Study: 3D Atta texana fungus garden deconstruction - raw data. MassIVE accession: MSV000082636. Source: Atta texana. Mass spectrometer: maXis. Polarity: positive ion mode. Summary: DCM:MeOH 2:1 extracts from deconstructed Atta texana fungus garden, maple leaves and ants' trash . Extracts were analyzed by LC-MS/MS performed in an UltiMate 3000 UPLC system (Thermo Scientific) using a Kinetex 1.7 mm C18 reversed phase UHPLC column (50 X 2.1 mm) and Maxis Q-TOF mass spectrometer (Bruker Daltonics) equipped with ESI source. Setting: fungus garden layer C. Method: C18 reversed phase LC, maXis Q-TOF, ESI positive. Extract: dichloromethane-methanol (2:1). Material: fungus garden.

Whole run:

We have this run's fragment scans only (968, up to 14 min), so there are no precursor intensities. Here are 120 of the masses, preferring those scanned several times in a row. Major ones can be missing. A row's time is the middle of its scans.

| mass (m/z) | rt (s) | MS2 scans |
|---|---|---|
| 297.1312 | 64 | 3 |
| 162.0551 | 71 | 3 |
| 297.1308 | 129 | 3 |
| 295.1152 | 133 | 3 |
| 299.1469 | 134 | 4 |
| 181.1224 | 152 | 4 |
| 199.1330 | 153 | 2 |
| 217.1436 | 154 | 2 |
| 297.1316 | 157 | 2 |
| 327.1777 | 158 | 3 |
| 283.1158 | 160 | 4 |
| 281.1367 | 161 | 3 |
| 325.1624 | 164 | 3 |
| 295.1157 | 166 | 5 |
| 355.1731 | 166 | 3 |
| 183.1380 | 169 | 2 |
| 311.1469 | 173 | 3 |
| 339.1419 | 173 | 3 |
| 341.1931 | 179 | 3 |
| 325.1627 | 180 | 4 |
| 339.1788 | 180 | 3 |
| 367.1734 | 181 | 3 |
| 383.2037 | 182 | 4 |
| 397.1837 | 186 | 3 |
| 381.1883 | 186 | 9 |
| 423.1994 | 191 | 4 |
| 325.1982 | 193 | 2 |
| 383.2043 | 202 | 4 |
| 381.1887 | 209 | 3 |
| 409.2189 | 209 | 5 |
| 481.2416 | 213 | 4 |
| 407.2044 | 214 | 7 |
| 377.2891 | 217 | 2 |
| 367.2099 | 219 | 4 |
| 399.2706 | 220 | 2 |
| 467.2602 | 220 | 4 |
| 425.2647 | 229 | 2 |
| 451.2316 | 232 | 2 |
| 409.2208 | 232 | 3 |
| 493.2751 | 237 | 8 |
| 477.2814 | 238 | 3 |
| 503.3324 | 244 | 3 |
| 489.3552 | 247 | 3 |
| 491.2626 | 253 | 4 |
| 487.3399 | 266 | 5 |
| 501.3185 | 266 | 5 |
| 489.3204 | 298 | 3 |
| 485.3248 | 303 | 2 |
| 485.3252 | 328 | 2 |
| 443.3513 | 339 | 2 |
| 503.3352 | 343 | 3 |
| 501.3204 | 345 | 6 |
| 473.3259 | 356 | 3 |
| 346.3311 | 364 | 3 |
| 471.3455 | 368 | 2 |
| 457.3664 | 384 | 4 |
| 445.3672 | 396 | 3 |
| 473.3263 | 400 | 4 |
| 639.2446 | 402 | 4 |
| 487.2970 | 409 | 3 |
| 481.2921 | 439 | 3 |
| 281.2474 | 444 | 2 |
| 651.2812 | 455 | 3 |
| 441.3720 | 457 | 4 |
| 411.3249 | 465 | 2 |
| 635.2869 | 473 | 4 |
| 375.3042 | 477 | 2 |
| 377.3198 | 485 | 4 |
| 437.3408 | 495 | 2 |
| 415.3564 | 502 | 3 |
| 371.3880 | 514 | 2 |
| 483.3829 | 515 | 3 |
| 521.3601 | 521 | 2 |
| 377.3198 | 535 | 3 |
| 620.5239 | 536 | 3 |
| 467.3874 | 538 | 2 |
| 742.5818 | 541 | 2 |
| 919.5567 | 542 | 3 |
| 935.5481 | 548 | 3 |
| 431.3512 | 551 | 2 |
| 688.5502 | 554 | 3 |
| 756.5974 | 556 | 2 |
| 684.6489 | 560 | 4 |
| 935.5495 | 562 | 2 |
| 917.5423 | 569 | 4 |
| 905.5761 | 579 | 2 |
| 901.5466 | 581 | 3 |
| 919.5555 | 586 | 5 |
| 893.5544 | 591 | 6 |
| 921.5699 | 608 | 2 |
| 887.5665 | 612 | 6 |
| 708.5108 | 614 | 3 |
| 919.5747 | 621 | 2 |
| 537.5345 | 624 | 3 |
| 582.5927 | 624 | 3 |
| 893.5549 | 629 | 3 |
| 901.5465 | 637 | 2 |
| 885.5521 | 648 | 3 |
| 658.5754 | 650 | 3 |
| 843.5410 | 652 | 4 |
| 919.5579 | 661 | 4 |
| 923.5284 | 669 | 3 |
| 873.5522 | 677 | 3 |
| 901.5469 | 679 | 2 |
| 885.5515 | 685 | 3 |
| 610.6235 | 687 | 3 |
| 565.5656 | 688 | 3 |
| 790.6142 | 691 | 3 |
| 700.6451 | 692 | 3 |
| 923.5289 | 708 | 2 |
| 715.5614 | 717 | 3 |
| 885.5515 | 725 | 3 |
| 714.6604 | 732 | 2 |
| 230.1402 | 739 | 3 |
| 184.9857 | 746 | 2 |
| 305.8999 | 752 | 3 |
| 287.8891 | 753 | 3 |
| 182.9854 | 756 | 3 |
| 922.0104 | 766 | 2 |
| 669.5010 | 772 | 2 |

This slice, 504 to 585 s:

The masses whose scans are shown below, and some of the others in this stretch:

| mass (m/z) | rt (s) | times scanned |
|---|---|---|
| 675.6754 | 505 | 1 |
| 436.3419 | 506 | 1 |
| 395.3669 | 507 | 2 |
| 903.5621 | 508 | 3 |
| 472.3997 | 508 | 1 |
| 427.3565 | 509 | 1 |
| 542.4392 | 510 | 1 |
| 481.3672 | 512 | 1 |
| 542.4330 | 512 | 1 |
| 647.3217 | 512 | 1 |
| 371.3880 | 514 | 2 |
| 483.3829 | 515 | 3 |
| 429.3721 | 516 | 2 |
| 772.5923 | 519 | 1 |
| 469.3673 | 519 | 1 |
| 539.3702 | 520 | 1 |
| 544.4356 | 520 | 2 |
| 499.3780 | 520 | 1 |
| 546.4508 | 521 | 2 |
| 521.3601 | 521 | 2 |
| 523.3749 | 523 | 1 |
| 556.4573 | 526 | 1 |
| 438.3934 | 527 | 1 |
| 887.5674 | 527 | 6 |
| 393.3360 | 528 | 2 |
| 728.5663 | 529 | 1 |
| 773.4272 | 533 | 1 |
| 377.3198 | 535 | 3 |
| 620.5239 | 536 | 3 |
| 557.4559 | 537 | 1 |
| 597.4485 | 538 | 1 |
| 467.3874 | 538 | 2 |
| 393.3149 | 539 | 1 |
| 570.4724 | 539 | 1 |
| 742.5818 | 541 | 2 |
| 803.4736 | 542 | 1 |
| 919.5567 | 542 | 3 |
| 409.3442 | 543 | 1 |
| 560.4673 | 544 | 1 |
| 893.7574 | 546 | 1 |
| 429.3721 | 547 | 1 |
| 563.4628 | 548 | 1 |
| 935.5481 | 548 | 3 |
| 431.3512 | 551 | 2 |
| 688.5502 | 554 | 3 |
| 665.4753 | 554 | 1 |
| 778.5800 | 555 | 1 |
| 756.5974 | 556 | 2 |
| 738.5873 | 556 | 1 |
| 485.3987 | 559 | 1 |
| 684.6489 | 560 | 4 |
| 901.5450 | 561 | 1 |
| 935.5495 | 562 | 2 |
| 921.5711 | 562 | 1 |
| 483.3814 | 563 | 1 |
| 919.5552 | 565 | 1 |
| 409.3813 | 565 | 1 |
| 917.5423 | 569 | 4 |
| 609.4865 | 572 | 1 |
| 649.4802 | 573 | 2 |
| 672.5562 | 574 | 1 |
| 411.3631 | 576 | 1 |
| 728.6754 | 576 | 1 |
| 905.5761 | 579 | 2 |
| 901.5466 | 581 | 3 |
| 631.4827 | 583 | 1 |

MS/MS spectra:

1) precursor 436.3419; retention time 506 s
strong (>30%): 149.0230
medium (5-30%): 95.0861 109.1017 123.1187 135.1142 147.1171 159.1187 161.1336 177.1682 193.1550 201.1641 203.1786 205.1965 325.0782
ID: Tentative composition C26H46NO4+.
Fragment ions:
  203.1786: C15H23+
  201.1641: C15H21+
  149.0230: C8H5O3+
  147.1171: C11H15+
  109.1017: C8H13+
  95.0861: C7H11+

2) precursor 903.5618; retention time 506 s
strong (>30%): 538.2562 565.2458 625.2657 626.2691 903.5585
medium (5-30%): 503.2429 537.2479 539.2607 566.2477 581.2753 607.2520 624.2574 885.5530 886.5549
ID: Tentatively C=Cc1c(C)c2cc3nc(c4c5nc(cc6[nH]c(cc1[nH]2)c(C)c6CC)C(C)=C5C(=O)OC4(O)C(=O)OC)C(CCC(=O)OCC=C(C)CCCC(C)CCCC(C)CCCC(C)C)C3C or a related isomer (C55H74N4O7, [M+H]+). A better scan would help confirm this.
Fragment ions:
  903.5585: C55H75N4O7+ precursor
  886.5549: C55H74N4O6+•
  885.5530: C55H73N4O6+ loss of H2O
  625.2657: C35H37N4O7+
  607.2520: C35H35N4O6+
  581.2753: C34H37N4O5+
  565.2458: C33H33N4O5+
  537.2479: C32H33N4O4+

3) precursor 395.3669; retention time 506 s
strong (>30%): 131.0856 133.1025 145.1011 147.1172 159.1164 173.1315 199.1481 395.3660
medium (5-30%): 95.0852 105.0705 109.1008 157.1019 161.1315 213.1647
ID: Tentative composition C29H47+. Likely class: Steroids and steroid derivatives.
Structure candidates, most likely first:
  Ikshusterol, CCC(CCC(C)C1CCC2C3C(O)C=C4CC(O)CCC4(C)C3CCC12C)C(C)C as [M+H-2H2O]+, p=19%
  Stigmast-4-ene-3,6-diol, CCC(CCC(C)C1CCC2C3CC(O)C4=CC(O)CCC4(C)C3CCC12C)C(C)C as [M+H-2H2O]+, p=4%
  CCC(CCC(C)C1CCC2C3C=CC4=CC=CCC4(C)C3CCC12C)C(C)C as [M+H]+, p=4%
  something else, p=73%
Fragment ions:
  395.3660: C29H47+ precursor
  199.1481: C15H19+
  173.1315: C13H17+
  161.1315: C12H17+
  159.1164: C12H15+
  157.1019: C12H13+
  147.1172: C11H15+
  145.1011: C11H13+
  131.0856: C10H11+
  109.1008: C8H13+
  105.0705: C8H9+
  95.0852: C7H11+

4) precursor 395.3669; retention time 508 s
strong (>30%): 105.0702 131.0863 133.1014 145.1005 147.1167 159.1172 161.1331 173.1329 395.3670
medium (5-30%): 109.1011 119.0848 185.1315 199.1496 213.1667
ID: Tentative composition C29H47+. Likely class: Steroids and steroid derivatives.
Structure candidates, most likely first:
  Ikshusterol, CCC(CCC(C)C1CCC2C3C(O)C=C4CC(O)CCC4(C)C3CCC12C)C(C)C as [M+H-2H2O]+, p=19%
  Stigmast-4-ene-3,6-diol, CCC(CCC(C)C1CCC2C3CC(O)C4=CC(O)CCC4(C)C3CCC12C)C(C)C as [M+H-2H2O]+, p=4%
  CCC(CCC(C)C1CCC2C3C=CC4=CC=CCC4(C)C3CCC12C)C(C)C as [M+H]+, p=4%
  something else, p=73%
Fragment ions:
  395.3670: C29H47+ precursor
  185.1315: C14H17+
  173.1329: C13H17+
  161.1331: C12H17+
  159.1172: C12H15+
  147.1167: C11H15+
  145.1005: C11H13+
  133.1014: C10H13+
  131.0863: C10H11+
  119.0848: C9H11+
  109.1011: C8H13+
  105.0702: C8H9+

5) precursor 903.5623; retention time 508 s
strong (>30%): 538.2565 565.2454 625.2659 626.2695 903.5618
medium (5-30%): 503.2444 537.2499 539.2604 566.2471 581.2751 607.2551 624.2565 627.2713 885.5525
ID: Tentatively C=Cc1c(C)c2cc3nc(c4c5nc(cc6[nH]c(cc1[nH]2)c(C)c6CC)C(C)=C5C(=O)OC4(O)C(=O)OC)C(CCC(=O)OCC=C(C)CCCC(C)CCCC(C)CCCC(C)C)C3C or a related isomer (C55H74N4O7, [M+H]+). A better scan would help confirm this.
Fragment ions:
  903.5618: C55H75N4O7+ precursor
  885.5525: C55H73N4O6+ loss of H2O
  625.2659: C35H37N4O7+
  624.2565: C35H36N4O7+•
  607.2551: C35H35N4O6+
  581.2751: C34H37N4O5+
  565.2454: C33H33N4O5+
  537.2499: C32H33N4O4+

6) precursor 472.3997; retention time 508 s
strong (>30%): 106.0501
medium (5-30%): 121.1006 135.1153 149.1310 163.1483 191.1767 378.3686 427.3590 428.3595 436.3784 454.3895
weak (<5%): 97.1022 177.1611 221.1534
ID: Composition C27H54NO5+; not identified further.
Fragment ions:
  454.3895: C27H52NO4+ loss of H2O
  436.3784: C27H50NO3+ loss of 2 H2O
  221.1534: C14H21O2+
  163.1483: C12H19+
  121.1006: C9H13+
  106.0501: C3H8NO3+

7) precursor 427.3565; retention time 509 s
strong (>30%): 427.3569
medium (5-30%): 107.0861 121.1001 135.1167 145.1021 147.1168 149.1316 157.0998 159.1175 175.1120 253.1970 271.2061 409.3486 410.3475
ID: Ion C29H47O2+, likely [M+H]+ of C29H46O2; structure open. Likely class: Steroids and steroid derivatives.
Fragment ions:
  427.3569: C29H47O2+ precursor
  271.2061: C19H27O+
  175.1120: C12H15O+
  159.1175: C12H15+
  149.1316: C11H17+
  147.1168: C11H15+
  135.1167: C10H15+
  107.0861: C8H11+

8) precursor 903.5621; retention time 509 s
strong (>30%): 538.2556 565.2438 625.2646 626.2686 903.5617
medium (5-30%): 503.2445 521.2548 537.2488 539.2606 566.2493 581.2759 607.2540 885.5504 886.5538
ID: Tentatively C=Cc1c(C)c2cc3nc(c4c5nc(cc6[nH]c(cc1[nH]2)c(C)c6CC)C(C)=C5C(=O)OC4(O)C(=O)OC)C(CCC(=O)OCC=C(C)CCCC(C)CCCC(C)CCCC(C)C)C3C or a related isomer (C55H74N4O7, [M+H]+). A better scan would help confirm this.
Fragment ions:
  903.5617: C55H75N4O7+ precursor
  885.5504: C55H73N4O6+ loss of H2O
  625.2646: C35H37N4O7+
  607.2540: C35H35N4O6+
  581.2759: C34H37N4O5+
  565.2438: C33H33N4O5+
  537.2488: C32H33N4O4+

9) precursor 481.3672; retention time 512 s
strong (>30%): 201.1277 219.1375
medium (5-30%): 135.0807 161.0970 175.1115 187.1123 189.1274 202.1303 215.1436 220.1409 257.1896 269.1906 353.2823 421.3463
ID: Tentative composition C32H49O3+.
Fragment ions:
  421.3463: C30H45O+ loss of C2H4O2
  353.2823: C25H37O+
  269.1906: C19H25O+
  257.1896: C18H25O+
  219.1375: C14H19O2+
  215.1436: C15H19O+
  201.1277: C14H17O+
  189.1274: C13H17O+
  187.1123: C13H15O+
  175.1115: C12H15O+
  135.0807: C9H11O+

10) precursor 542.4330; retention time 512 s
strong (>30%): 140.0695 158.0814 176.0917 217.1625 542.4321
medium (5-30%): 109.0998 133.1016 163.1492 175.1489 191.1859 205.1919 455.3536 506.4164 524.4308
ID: Small ions: 158.0814 C7H12NO3+, 133.1016 C10H13+.

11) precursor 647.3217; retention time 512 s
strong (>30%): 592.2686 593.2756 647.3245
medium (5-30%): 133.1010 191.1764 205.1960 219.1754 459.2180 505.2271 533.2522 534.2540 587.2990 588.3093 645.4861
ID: Tentative composition C35H49N2NaO6P+.
Fragment ions:
  647.3245: C35H49N2NaO6P+ precursor
  592.2686: C31H42N2NaO6P+•
  587.2990: C33H45N2NaO4P+ loss of C2H4O2
  533.2522: C29H39N2NaO4P+
  133.1010: C10H13+

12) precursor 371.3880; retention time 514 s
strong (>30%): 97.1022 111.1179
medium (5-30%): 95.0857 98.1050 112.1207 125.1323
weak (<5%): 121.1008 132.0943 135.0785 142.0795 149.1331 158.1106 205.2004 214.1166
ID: Tentative composition C24H51O2+. A better scan would help confirm this.

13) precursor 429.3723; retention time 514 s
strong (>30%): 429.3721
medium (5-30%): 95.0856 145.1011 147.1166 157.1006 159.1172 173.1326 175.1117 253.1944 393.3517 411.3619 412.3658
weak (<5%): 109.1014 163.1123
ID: Tentatively CCC(CCC(C)C1CCC2C3C(=O)C=C4CC(O)CCC4(C)C3CCC12C)C(C)C or a related isomer (C29H48O2, [M+H]+). Likely class: Steroids and steroid derivatives.
Structure candidates for C29H48O2 [M+H]+, most likely first:
  CCC(CCC(C)C1CCC2C3C(=O)C=C4CC(O)CCC4(C)C3CCC12C)C(C)C, p=35%
  CCC(CCC(C)C1CCC2C3C(C=O)=C4CC(O)CCC4(C)C3CCC12C)C(C)C, p=7%
  Stigmastane-3,6-dione, CCC(CCC(C)C1CCC2C3CC(=O)C4CC(=O)CCC4(C)C3CCC12C)C(C)C, p=5%
  something else, p=53%
Fragment ions:
  429.3721: C29H49O2+ precursor
  411.3619: C29H47O+ loss of H2O
  393.3517: C29H45+ loss of 2 H2O
  175.1117: C12H15O+
  173.1326: C13H17+
  163.1123: C11H15O+
  159.1172: C12H15+
  157.1006: C12H13+
  147.1166: C11H15+
  145.1011: C11H13+
  109.1014: C8H13+
  95.0856: C7H11+

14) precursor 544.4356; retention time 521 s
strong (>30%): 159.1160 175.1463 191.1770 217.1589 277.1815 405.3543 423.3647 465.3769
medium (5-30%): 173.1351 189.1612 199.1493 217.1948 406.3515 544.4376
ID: Tentative composition C34H58NO4+. A better scan would help confirm this.

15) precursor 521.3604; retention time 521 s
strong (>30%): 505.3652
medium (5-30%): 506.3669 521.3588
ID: Composition C32H50NaO4+; not identified further. A better scan would help confirm this.

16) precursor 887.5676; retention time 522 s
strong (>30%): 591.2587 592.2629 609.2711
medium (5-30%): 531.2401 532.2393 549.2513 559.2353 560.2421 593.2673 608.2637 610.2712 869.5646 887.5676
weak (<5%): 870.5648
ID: Tentative composition C55H75N4O6+. The call may need more than this one scan.
Structure candidates for C55H74N4O6 [M+H]+, most likely first:
  Bacteriochlorophyll B, CC=C1c2cc3[nH]c4c(c3C)C(=O)C(C(=O)OC)c4c3nc(cc4[nH]c(cc(n2)C1C)c(C(C)=O)c4C)C(C)C3CCC(=O)OCC=C(C)CCCC(C)CCCC(C)CCCC(C)C, p=8%
  C=Cc1c2[nH]c(c1C)C=C1NC(=C3c4[nH]c(c(C)c4C(=O)C3C(=O)OC)C=c3[nH]c(c(C=O)c3CC)=C2)C(CCC(=O)OCC=C(C)CCCC(C)CCCC(C)CCCC(C)C)C1C, p=3%
  something else, p=89%
Fragment ions:
  887.5676: C55H75N4O6+ precursor
  609.2711: C35H37N4O6+
  608.2637: C35H36N4O6+•
  591.2587: C35H35N4O5+
  560.2421: C36H34NO5+
  559.2353: C34H31N4O4+
  549.2513: C33H33N4O4+
  531.2401: C33H31N4O3+

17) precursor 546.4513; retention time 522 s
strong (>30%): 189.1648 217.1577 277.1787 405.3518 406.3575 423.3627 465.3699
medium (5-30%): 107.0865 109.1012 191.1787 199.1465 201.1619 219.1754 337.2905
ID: Ion C34H60NO4+, likely [M+NH4]+ of C34H56O4; structure open.

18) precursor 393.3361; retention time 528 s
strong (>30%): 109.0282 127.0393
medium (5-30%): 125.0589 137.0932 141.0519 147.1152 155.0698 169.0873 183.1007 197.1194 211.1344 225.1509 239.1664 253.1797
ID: Small ions: 127.0393 C6H7O3+.

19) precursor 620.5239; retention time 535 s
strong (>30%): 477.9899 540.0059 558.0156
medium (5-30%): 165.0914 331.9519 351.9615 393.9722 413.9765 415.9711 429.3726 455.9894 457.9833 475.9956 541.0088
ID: Tentative composition C38H70NO5+. Some main peaks are unassigned, so the spectrum may be mixed.

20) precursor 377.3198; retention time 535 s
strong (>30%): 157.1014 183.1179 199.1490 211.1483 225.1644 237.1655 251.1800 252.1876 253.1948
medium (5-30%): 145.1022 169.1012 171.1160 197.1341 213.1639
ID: Tentative composition C28H41+.
Structure candidates, most likely first:
  CC(C)C(C)C=CC(C)C1CC=C2C3=C(CCC21C)C1(C)CCC(O)CC1=CC3 as [M+H-H2O]+, p=8%
  CC(C)C(C)C=CC(C)C1CCC2C3=CC=C4C=CCCC4(C)C3=CCC21C as [M+H]+, p=7%
  something else, p=85%
Fragment ions:
  253.1948: C19H25+
  252.1876: C19H24+•
  251.1800: C19H23+
  225.1644: C17H21+
  213.1639: C16H21+
  211.1483: C16H19+
  171.1160: C13H15+
  169.1012: C13H13+
  157.1014: C12H13+

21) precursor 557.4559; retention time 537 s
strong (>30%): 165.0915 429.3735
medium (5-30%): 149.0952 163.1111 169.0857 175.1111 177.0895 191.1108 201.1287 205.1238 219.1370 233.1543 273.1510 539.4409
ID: Composition C36H61O4+; not identified further.
Fragment ions:
  429.3735: C29H49O2+
  233.1543: C15H21O2+
  219.1370: C14H19O2+
  175.1111: C12H15O+
  169.0857: C9H13O3+
  165.0915: C10H13O2+
  163.1111: C11H15O+
  149.0952: C10H13O+

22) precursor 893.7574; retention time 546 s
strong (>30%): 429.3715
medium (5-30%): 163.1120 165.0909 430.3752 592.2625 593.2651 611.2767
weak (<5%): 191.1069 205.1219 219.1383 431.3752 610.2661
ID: Composition C58H101O6+; not identified further. A better scan would help confirm this.
Fragment ions:
  429.3715: C29H49O2+
  219.1383: C14H19O2+
  205.1219: C13H17O2+
  191.1069: C12H15O2+
  165.0909: C10H13O2+
  163.1120: C11H15O+

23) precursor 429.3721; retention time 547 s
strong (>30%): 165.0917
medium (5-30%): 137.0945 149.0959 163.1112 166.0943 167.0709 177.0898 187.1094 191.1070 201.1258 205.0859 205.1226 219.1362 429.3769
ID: Composition C29H49O2+; not identified further. Likely class: Prenol lipids. A better scan would help confirm this.
Fragment ions:
  429.3769: C29H49O2+ precursor
  205.1226: C13H17O2+
  191.1070: C12H15O2+
  165.0917: C10H13O2+
  163.1112: C11H15O+
  149.0959: C10H13O+

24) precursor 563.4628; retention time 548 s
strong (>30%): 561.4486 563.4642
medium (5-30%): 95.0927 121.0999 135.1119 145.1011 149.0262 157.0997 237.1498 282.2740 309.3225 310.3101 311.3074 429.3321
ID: Small ions: 145.1011 C11H13+, 135.1119 C5H15N2O2+. Candidate ion formulas, none certain: C30H63N2O7+ 0.09.

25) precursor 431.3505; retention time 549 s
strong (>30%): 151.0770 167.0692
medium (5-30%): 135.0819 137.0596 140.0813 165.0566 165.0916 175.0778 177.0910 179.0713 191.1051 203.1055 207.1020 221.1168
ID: Tentative composition C28H47O3+. A better scan would help confirm this.
Fragment ions:
  221.1168: C13H17O3+
  207.1020: C12H15O3+
  203.1055: C13H15O2+
  177.0910: C11H13O2+
  167.0692: C9H11O3+
  165.0916: C10H13O2+
  137.0596: C8H9O2+

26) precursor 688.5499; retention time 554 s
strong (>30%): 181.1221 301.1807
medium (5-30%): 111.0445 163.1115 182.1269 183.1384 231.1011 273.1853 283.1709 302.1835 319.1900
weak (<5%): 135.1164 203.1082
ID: Tentative composition C42H74NO6+. A better scan would help confirm this.
Fragment ions:
  319.1900: C19H27O4+
  301.1807: C19H25O3+
  273.1853: C18H25O2+
  231.1011: C14H15O3+
  183.1384: C11H19O2+
  181.1221: C11H17O2+
  163.1115: C11H15O+
  135.1164: C10H15+
  111.0445: C6H7O2+

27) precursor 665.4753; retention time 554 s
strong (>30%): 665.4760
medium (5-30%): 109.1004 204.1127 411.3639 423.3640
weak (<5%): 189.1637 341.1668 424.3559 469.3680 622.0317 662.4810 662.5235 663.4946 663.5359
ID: Small ions: 109.1004 C8H13+.

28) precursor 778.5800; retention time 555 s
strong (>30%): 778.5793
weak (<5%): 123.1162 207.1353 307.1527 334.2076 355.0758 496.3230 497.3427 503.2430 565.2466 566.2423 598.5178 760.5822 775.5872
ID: Tentative composition C43H81NNaO9+. A better scan would help confirm this.
Fragment ions:
  778.5793: C43H81NNaO9+ precursor
  598.5178: C37H69NNaO3+
  497.3427: C26H50NaO7+
  496.3230: C25H47NNaO7+
  207.1353: C11H20NaO2+
  123.1162: C9H15+

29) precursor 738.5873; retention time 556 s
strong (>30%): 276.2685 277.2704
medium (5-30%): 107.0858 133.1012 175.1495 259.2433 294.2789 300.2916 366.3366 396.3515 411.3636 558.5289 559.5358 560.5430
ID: Ion C43H80NO8+, likely [M+H]+ of C43H79NO8; structure open. Likely class: Sphingolipids. A better scan would help confirm this.
Fragment ions:
  366.3366: C23H44NO2+
  294.2789: C19H36NO+
  276.2685: C19H34N+
  133.1012: C10H13+
  107.0858: C8H11+

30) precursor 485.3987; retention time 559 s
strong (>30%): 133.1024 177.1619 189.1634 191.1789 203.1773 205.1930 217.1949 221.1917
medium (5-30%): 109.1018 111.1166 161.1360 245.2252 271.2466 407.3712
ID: Composition C32H53O3+; not identified further. A better scan would help confirm this.

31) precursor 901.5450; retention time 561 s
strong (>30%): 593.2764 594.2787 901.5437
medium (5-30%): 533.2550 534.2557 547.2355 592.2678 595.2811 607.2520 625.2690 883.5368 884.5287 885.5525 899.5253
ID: Ion C55H73N4O7+, likely [M+H]+ of C55H72N4O7; structure open. Likely class: Tetrapyrroles and derivatives.
Fragment ions:
  901.5437: C55H73N4O7+ precursor
  883.5368: C55H71N4O6+ loss of H2O
  607.2520: C35H35N4O6+
  593.2764: C35H37N4O5+
  592.2678: C37H38NO6+
  547.2355: C33H31N4O4+

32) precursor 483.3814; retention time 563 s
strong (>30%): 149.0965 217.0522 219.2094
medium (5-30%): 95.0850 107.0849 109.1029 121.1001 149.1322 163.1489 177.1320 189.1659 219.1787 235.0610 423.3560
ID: Tentative composition C32H51O3+.
Fragment ions:
  219.2094: C16H27+
  163.1489: C12H19+
  149.1322: C11H17+
  149.0965: C10H13O+
  121.1001: C9H13+
  107.0849: C8H11+
  95.0850: C7H11+

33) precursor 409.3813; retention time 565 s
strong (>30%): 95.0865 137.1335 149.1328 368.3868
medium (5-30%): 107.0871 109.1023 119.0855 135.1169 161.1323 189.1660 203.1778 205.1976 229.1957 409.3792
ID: Composition C30H49+; not identified further. A better scan would help confirm this.

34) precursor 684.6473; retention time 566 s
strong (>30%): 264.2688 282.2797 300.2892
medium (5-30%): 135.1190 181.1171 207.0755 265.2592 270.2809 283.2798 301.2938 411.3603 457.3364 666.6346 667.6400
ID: Ion C42H86NO5+, likely [M+H]+ of C42H85NO5; structure open. Likely class: Sphingolipids. A better scan would help confirm this.
Fragment ions:
  300.2892: C18H38NO2+
  282.2797: C18H36NO+
  264.2688: C18H34N+

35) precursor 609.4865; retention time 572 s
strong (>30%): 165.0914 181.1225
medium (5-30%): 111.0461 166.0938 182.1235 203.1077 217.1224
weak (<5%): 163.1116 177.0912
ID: Composition C40H65O4+; not identified further.
Fragment ions:
  217.1224: C14H17O2+
  181.1225: C11H17O2+
  177.0912: C11H13O2+
  165.0914: C10H13O2+
  163.1116: C11H15O+

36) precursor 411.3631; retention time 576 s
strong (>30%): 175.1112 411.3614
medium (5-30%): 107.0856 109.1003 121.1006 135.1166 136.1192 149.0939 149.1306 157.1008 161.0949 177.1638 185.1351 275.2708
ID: Composition C29H47O+; not identified further. A better scan would help confirm this.

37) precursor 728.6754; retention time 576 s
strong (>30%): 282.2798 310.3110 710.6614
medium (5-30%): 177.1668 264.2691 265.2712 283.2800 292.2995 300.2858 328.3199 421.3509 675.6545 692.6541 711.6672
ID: Tentative composition C44H90NO6+. Likely class: Sphingolipids.
Fragment ions:
  710.6614: C44H88NO5+ loss of H2O
  692.6541: C44H86NO4+ loss of 2 H2O
  421.3509: C23H49O6+
  328.3199: C20H42NO2+
  310.3110: C20H40NO+
  292.2995: C20H38N+
  282.2798: C18H36NO+
  264.2691: C18H34N+

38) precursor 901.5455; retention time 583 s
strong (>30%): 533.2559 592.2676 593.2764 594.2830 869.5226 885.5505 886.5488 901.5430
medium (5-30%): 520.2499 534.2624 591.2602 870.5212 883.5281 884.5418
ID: Tentative composition C55H73N4O7+. This ion alone may not settle the call.
Fragment ions:
  901.5430: C55H73N4O7+ precursor
  884.5418: C55H72N4O6+•
  869.5226: C54H69N4O6+ loss of CH4O
  594.2830: C37H40NO6+
  593.2764: C35H37N4O5+
  592.2676: C37H38NO6+
  591.2602: C35H35N4O5+
  534.2624: C35H36NO4+
  533.2559: C33H33N4O3+

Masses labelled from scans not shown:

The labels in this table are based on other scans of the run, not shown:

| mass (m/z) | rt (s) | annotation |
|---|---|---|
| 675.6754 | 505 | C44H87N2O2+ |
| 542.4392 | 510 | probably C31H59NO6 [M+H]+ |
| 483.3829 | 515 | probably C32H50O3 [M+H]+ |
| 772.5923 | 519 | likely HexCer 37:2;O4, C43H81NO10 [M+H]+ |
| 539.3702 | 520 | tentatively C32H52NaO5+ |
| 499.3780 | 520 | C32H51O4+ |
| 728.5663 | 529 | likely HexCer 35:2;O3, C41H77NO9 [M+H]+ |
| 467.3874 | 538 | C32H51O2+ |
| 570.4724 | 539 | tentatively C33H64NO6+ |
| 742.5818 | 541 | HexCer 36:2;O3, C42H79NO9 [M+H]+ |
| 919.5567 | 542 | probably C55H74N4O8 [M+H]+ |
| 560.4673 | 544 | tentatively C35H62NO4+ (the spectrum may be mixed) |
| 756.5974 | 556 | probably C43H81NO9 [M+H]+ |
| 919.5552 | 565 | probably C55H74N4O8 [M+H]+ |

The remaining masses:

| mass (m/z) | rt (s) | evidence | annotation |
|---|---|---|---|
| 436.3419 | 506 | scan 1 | tentatively C26H46NO4+ |
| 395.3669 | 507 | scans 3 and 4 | tentatively C29H47+ |
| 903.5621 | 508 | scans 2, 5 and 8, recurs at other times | tentatively C=Cc1c(C)c2cc3nc(c4c5nc(cc6[nH]c(cc1[nH]2)c(C)c6CC)C(C)=C5C(=O)OC4(O)C(=O)OC)C(CCC(=O)OCC=C(C)CCCC(C)CCCC(C)CCCC(C)C)C3C or an isomer, C55H74N4O7 [M+H]+ (perhaps background, or a peak's tail) |
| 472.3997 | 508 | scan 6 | C27H54NO5+ |
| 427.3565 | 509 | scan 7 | probably C29H46O2 [M+H]+ |
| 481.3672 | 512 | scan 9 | tentatively C32H49O3+ |
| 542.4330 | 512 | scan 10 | no label |
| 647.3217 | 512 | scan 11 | tentatively C35H49N2NaO6P+ |
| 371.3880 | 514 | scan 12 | tentatively C24H51O2+ |
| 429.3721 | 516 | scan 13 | tentatively CCC(CCC(C)C1CCC2C3C(=O)C=C4CC(O)CCC4(C)C3CCC12C)C(C)C or an isomer, C29H48O2 [M+H]+ |
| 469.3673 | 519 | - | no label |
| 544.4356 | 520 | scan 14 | tentatively C34H58NO4+ |
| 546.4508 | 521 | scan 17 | probably C34H56O4 [M+NH4]+ |
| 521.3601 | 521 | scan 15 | probably C32H50NaO4+ |
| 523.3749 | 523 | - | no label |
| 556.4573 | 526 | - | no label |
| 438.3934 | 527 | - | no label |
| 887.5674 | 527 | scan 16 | tentatively C55H75N4O6+ |
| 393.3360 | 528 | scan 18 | no label |
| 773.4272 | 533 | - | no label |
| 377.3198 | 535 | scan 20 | tentatively C28H41+ |
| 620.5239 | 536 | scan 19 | tentatively C38H70NO5+ (the spectrum may be mixed) |
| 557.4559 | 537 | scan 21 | C36H61O4+ |
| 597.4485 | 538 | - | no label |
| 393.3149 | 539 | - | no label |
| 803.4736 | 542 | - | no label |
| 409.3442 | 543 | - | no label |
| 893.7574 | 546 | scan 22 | probably C58H101O6+ |
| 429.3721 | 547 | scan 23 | probably C29H49O2+ |
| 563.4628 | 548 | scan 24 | no label |
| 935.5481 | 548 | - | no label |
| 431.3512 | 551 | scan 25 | tentatively C28H47O3+ |
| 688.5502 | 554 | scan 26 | tentatively C42H74NO6+ |
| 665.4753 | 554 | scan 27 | no label |
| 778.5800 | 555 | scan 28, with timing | probably [M+Na]+ of the molecule that gives 756.5974 (C43H81NO9) |
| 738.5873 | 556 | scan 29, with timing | probably [M+H-H2O]+ of the molecule that gives 756.5974 (C43H81NO9) |
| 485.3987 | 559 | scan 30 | probably C32H53O3+ |
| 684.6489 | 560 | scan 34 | probably C42H85NO5 [M+H]+ |
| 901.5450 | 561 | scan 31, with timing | probably [M+H-H2O]+ of the molecule that gives 919.5552 (C55H74N4O8) |
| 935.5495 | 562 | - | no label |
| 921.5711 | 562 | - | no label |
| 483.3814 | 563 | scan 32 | tentatively C32H51O3+ |
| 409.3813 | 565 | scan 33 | probably C30H49+ |
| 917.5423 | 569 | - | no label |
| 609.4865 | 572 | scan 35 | C40H65O4+ |
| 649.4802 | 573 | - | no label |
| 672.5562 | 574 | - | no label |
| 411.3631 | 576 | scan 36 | probably C29H47O+ |
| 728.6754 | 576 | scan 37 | tentatively C44H90NO6+ |
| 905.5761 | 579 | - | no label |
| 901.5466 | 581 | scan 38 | tentatively C55H73N4O7+ |
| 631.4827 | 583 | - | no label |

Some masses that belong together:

- At 556 s, 3 masses probably come from one molecule, C43H81NO9: 756.5974 [M+H]+, 778.5800 [M+Na]+ and 738.5873 [M+H-H2O]+.
- At 565 s, 2 masses probably come from one molecule, C55H74N4O8: 919.5552 [M+H]+ and 901.5450 [M+H-H2O]+.